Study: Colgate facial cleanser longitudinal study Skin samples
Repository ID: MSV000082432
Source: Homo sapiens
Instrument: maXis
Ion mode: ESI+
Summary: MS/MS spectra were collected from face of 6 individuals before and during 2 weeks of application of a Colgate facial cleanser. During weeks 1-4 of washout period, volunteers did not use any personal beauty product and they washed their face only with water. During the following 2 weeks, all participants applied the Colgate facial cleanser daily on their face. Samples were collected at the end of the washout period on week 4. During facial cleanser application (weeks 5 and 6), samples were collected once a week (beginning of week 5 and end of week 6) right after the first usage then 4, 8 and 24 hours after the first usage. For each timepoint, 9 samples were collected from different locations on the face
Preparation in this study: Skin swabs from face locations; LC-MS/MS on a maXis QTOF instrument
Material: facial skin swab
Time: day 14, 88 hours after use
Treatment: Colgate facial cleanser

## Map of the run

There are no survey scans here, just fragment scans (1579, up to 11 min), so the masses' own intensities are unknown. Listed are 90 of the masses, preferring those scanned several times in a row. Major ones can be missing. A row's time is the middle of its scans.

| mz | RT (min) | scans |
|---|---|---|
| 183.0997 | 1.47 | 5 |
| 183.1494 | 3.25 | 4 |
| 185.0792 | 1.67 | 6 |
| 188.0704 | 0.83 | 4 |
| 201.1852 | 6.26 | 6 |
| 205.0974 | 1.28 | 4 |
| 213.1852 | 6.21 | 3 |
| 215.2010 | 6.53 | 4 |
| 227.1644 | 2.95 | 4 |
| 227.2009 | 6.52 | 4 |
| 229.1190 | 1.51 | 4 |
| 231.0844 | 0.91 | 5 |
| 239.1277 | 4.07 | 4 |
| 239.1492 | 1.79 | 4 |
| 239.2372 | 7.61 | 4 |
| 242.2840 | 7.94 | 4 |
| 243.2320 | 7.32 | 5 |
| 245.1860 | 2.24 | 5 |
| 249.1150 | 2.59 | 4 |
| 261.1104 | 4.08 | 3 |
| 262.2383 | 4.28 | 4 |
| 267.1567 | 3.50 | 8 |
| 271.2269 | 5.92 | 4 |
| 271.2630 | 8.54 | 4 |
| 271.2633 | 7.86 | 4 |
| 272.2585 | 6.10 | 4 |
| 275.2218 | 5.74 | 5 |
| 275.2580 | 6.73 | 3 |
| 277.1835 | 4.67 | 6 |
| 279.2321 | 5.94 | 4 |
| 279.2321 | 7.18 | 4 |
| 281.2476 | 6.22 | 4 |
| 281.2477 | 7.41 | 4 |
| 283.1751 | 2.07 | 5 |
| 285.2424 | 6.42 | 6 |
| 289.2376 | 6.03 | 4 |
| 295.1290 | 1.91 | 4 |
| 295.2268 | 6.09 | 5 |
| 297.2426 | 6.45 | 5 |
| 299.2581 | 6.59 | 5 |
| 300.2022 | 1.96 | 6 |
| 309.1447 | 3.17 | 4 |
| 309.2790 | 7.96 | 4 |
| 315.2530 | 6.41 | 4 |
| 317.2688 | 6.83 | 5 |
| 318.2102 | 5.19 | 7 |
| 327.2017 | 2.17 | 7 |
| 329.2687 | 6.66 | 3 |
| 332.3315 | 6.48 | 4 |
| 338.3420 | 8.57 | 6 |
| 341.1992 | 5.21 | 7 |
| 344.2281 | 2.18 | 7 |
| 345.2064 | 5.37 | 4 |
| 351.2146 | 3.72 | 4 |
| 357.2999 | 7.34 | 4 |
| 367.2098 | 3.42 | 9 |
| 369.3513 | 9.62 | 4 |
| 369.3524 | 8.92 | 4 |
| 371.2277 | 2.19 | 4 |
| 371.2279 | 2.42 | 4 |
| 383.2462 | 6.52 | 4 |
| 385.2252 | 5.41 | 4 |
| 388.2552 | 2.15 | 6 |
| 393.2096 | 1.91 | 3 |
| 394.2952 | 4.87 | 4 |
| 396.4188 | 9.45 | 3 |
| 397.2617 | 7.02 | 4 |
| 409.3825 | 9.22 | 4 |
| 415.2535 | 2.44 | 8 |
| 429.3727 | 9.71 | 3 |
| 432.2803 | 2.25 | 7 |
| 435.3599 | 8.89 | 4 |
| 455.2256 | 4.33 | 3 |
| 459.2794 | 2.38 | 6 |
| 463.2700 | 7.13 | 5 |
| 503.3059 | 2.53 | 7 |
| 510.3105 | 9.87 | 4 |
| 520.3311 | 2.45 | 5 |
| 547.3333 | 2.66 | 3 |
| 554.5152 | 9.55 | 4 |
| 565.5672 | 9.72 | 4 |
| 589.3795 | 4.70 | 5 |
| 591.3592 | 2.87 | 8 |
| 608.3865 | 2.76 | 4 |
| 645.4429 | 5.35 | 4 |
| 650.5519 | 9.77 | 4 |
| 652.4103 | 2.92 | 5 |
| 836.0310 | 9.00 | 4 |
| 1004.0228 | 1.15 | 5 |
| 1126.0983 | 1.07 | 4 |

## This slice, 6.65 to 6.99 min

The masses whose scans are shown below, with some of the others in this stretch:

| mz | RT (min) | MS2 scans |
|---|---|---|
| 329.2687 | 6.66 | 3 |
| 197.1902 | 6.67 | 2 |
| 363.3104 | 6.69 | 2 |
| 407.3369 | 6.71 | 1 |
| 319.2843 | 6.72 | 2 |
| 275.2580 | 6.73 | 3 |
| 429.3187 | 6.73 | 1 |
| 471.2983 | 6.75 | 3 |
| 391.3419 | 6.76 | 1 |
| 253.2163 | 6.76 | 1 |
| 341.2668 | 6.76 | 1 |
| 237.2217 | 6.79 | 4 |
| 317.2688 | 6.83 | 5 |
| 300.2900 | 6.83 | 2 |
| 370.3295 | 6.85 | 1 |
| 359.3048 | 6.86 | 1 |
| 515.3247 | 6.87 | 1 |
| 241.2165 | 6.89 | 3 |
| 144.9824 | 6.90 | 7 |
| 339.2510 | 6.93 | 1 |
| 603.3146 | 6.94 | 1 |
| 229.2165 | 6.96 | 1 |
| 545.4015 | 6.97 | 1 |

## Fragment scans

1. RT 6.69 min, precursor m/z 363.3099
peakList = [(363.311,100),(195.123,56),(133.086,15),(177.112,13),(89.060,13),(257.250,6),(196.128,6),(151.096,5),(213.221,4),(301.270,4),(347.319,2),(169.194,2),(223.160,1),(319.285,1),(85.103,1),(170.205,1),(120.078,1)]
3,6,9,12-Tetraoxatetracosan-1-ol, C20H42O5, [M+H]+, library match (level 2). SMILES CCCCCCCCCCCCOCCOCCOCCOCCO Chain, branch and double-bond positions are not determined.

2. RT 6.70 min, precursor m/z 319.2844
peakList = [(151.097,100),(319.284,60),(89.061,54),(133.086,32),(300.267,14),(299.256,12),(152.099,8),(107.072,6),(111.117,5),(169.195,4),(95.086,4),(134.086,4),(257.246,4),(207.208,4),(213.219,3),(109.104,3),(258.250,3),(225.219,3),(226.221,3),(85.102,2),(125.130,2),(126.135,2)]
Likely formula C18H38O4 ([M+H]+, ion C18H39O4+). Likely class: Organooxygen compounds.

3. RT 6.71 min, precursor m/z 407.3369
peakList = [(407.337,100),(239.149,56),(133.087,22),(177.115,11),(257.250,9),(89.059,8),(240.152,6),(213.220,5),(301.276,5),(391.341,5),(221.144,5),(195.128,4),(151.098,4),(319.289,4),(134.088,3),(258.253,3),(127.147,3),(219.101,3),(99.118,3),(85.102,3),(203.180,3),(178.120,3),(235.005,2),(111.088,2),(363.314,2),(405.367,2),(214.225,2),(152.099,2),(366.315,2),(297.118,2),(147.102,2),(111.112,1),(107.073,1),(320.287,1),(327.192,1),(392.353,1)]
[M+H]+ of C22H46O6; probably Laureth-5, CCCCCCCCCCCCOCCOCCOCCOCCOCCO or a near isomer.

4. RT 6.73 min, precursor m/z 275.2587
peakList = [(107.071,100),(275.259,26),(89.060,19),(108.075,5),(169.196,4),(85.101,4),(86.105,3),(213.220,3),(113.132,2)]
[M+H]+ of C16H34O3; probably 2-(2-dodecoxyethoxy)ethanol, CCCCCCCCCCCCOCCOCCO or a near isomer. Likely class: Organooxygen compounds.

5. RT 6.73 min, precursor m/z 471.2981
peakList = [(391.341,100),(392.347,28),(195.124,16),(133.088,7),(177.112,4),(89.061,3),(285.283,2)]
Mass differences fit SO3 to 391.341. [M+H]+ of C22H46O8S; a weak lead is CCCCCCCCCCCCCCOCCOCCOCCOCCOS(=O)(=O)O or something close to it. Likely class: Organic sulfuric acids and derivatives. This scan alone may not settle the call.

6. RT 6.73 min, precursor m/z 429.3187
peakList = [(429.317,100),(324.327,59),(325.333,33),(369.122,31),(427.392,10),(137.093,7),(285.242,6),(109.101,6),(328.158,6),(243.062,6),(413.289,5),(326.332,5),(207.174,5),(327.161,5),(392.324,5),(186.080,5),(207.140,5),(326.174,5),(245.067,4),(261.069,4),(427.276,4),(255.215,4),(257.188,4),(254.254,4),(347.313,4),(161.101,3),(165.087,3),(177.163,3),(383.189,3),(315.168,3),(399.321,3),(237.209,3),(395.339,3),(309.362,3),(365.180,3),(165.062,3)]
Comes out with scan 3, and the two masses fit one molecule, C22H46O6, as [M+H]+ there and [M+Na]+ here. So this ion is probably C22H46NaO6+.

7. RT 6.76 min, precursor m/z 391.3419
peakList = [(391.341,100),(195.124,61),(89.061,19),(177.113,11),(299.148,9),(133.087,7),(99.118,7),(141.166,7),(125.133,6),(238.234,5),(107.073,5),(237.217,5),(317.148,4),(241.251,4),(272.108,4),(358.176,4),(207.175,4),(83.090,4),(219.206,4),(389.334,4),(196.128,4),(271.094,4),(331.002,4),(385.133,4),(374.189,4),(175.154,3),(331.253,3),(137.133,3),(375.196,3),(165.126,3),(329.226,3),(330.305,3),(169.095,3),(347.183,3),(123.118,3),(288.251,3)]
Tentative composition C22H47O5+. May be an in-source fragment.

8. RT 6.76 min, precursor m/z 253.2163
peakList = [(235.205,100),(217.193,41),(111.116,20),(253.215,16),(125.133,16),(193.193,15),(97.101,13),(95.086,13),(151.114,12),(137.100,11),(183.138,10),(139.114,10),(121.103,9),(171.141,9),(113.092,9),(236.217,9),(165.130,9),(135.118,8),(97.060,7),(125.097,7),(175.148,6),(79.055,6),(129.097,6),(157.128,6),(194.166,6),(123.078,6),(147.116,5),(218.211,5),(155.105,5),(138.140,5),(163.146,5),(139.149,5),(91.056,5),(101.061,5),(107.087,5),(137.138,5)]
Composition C16H29O2+; not identified further.

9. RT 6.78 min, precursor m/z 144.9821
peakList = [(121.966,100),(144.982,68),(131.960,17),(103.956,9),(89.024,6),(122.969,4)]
Reads as inorganic or metal-containing ion.

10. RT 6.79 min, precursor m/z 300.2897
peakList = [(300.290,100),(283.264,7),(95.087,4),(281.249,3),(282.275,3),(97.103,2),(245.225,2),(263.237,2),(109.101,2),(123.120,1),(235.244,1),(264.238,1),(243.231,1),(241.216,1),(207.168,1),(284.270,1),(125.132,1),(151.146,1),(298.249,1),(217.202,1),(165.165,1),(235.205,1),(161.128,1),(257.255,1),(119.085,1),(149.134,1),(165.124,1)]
Mass differences fit NH3 to 283.264, C3H9N to 241.216. [M+H]+ of C18H37NO2; a weak lead is Palmitoylethanolamide, CCCCCCCCCCCCCCCC(=O)NCCO or something close to it.

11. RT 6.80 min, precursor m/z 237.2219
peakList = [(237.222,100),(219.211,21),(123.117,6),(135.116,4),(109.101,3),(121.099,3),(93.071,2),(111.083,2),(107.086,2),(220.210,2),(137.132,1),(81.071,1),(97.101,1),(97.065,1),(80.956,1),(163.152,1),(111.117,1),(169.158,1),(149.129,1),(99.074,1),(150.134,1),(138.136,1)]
Composition C16H29O+; not identified further.

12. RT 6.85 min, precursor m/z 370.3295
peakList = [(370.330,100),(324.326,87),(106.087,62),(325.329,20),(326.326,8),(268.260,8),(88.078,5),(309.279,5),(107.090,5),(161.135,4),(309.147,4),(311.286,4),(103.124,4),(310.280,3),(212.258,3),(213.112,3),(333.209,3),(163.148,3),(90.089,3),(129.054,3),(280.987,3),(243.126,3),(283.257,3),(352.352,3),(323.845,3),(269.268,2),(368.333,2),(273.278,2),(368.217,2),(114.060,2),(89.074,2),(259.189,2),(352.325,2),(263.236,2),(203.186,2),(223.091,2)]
Mass differences fit CH2O2 to 324.326. Composition C22H44NO3+; not identified further. This scan alone may not settle the call.

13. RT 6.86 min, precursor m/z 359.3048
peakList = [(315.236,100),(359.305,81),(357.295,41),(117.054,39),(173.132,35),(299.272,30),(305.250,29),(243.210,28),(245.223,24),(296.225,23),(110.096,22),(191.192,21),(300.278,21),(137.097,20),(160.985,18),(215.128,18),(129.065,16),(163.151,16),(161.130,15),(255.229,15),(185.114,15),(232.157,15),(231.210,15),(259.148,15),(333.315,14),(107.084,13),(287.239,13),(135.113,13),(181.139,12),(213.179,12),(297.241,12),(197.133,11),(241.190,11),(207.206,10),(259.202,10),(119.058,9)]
Tentative composition C23H39N2O+. This scan alone may not settle the call. Some main peaks are unassigned, so the spectrum may be mixed.

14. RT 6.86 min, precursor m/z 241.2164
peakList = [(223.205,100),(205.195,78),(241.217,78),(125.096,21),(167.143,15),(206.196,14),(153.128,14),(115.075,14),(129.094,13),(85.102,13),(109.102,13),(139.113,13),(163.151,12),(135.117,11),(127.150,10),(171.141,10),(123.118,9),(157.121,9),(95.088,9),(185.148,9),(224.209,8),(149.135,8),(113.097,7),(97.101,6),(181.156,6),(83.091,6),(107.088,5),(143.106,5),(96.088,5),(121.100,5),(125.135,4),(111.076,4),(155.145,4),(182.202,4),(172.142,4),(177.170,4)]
Composition C15H29O2+; not identified further.

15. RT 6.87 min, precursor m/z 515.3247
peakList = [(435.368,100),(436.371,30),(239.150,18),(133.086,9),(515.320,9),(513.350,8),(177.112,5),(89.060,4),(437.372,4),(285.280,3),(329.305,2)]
Mass differences fit SO3 to 435.368. [M+H]+ of C24H50O9S; a weak lead is CCCCCCCCCCCCCCOCCOCCOCCOCCOCCOS(=O)(=O)O or something close to it. Likely class: Organic sulfuric acids and derivatives.

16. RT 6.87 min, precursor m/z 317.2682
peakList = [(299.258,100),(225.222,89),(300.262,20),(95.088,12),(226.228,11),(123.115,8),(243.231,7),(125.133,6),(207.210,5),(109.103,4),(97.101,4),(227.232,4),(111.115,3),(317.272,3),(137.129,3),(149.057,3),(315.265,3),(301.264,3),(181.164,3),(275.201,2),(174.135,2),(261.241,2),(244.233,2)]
Mass differences fit H2O to 299.258. Likely the lipid MG 15:0 (C18H36O4, [M+H]+).

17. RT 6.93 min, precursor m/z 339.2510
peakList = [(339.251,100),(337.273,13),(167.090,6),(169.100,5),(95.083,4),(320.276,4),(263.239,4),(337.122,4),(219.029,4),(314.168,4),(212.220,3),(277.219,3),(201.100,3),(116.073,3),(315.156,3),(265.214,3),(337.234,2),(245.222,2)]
Tentative composition C20H35O4+. This scan alone may not settle the call.

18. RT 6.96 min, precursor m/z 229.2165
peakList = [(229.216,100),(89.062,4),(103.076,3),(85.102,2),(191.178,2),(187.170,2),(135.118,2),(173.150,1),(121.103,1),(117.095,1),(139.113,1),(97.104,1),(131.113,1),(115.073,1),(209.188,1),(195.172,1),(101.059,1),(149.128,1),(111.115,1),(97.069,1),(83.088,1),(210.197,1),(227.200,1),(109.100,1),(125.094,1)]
Mass differences fit C3H6 to 187.170. Composition C14H29O2+; not identified further. This scan alone may not settle the call.

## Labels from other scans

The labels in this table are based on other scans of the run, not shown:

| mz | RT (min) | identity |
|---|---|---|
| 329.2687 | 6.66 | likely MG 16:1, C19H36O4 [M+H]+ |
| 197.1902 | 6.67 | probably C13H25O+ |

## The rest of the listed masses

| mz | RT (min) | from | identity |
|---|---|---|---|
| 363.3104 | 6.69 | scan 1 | putatively 3,6,9,12-Tetraoxatetracosan-1-ol or an isomer, C20H42O5 [M+H]+, usually a lab contaminant |
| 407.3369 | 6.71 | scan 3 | likely Laureth-5 or an isomer, C22H46O6 [M+H]+, usually a lab contaminant |
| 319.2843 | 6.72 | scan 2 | probably C18H38O4 [M+H]+ |
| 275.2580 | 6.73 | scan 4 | likely 2-(2-dodecoxyethoxy)ethanol or an isomer, C16H34O3 [M+H]+, usually a lab contaminant |
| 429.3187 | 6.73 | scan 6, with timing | probably [M+Na]+ of the molecule that gives 407.3369 (likely Laureth-5 or an isomer), usually a lab contaminant |
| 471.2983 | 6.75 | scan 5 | tentatively CCCCCCCCCCCCCCOCCOCCOCCOCCOS(=O)(=O)O or an isomer, C22H46O8S [M+H]+, usually a lab contaminant |
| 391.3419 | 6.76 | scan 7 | tentatively C22H47O5+ |
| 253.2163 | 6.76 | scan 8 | C16H29O2+ |
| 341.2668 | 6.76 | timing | probably [M+Na]+ of the molecule that gives 319.2843 (C18H38O4) |
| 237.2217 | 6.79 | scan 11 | C16H29O+ |
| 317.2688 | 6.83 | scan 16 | likely MG 15:0, C18H36O4 [M+H]+ |
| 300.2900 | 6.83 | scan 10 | tentatively Palmitoylethanolamide or an isomer, C18H37NO2 [M+H]+ |
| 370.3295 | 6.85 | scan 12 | probably C22H44NO3+ |
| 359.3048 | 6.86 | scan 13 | tentatively C23H39N2O+ (the spectrum may be mixed) |
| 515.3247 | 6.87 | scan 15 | tentatively CCCCCCCCCCCCCCOCCOCCOCCOCCOCCOS(=O)(=O)O or an isomer, C24H50O9S [M+H]+, usually a lab contaminant |
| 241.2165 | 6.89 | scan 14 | C15H29O2+ |
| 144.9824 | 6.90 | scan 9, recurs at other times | probably an inorganic or metal-containing ion (perhaps background, or a peak's tail) |
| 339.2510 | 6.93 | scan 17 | tentatively C20H35O4+ |
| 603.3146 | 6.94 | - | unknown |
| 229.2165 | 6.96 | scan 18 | probably C14H29O2+ |
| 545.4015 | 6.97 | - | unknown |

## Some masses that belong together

- At 6.71 min, 2 masses probably come from one molecule, likely Laureth-5 or an isomer (C22H46O6), usually a lab contaminant: 407.3369 [M+H]+ and 429.3187 [M+Na]+.
- At 6.72 min, 2 masses probably come from one molecule, C18H38O4: 319.2843 [M+H]+ and 341.2668 [M+Na]+.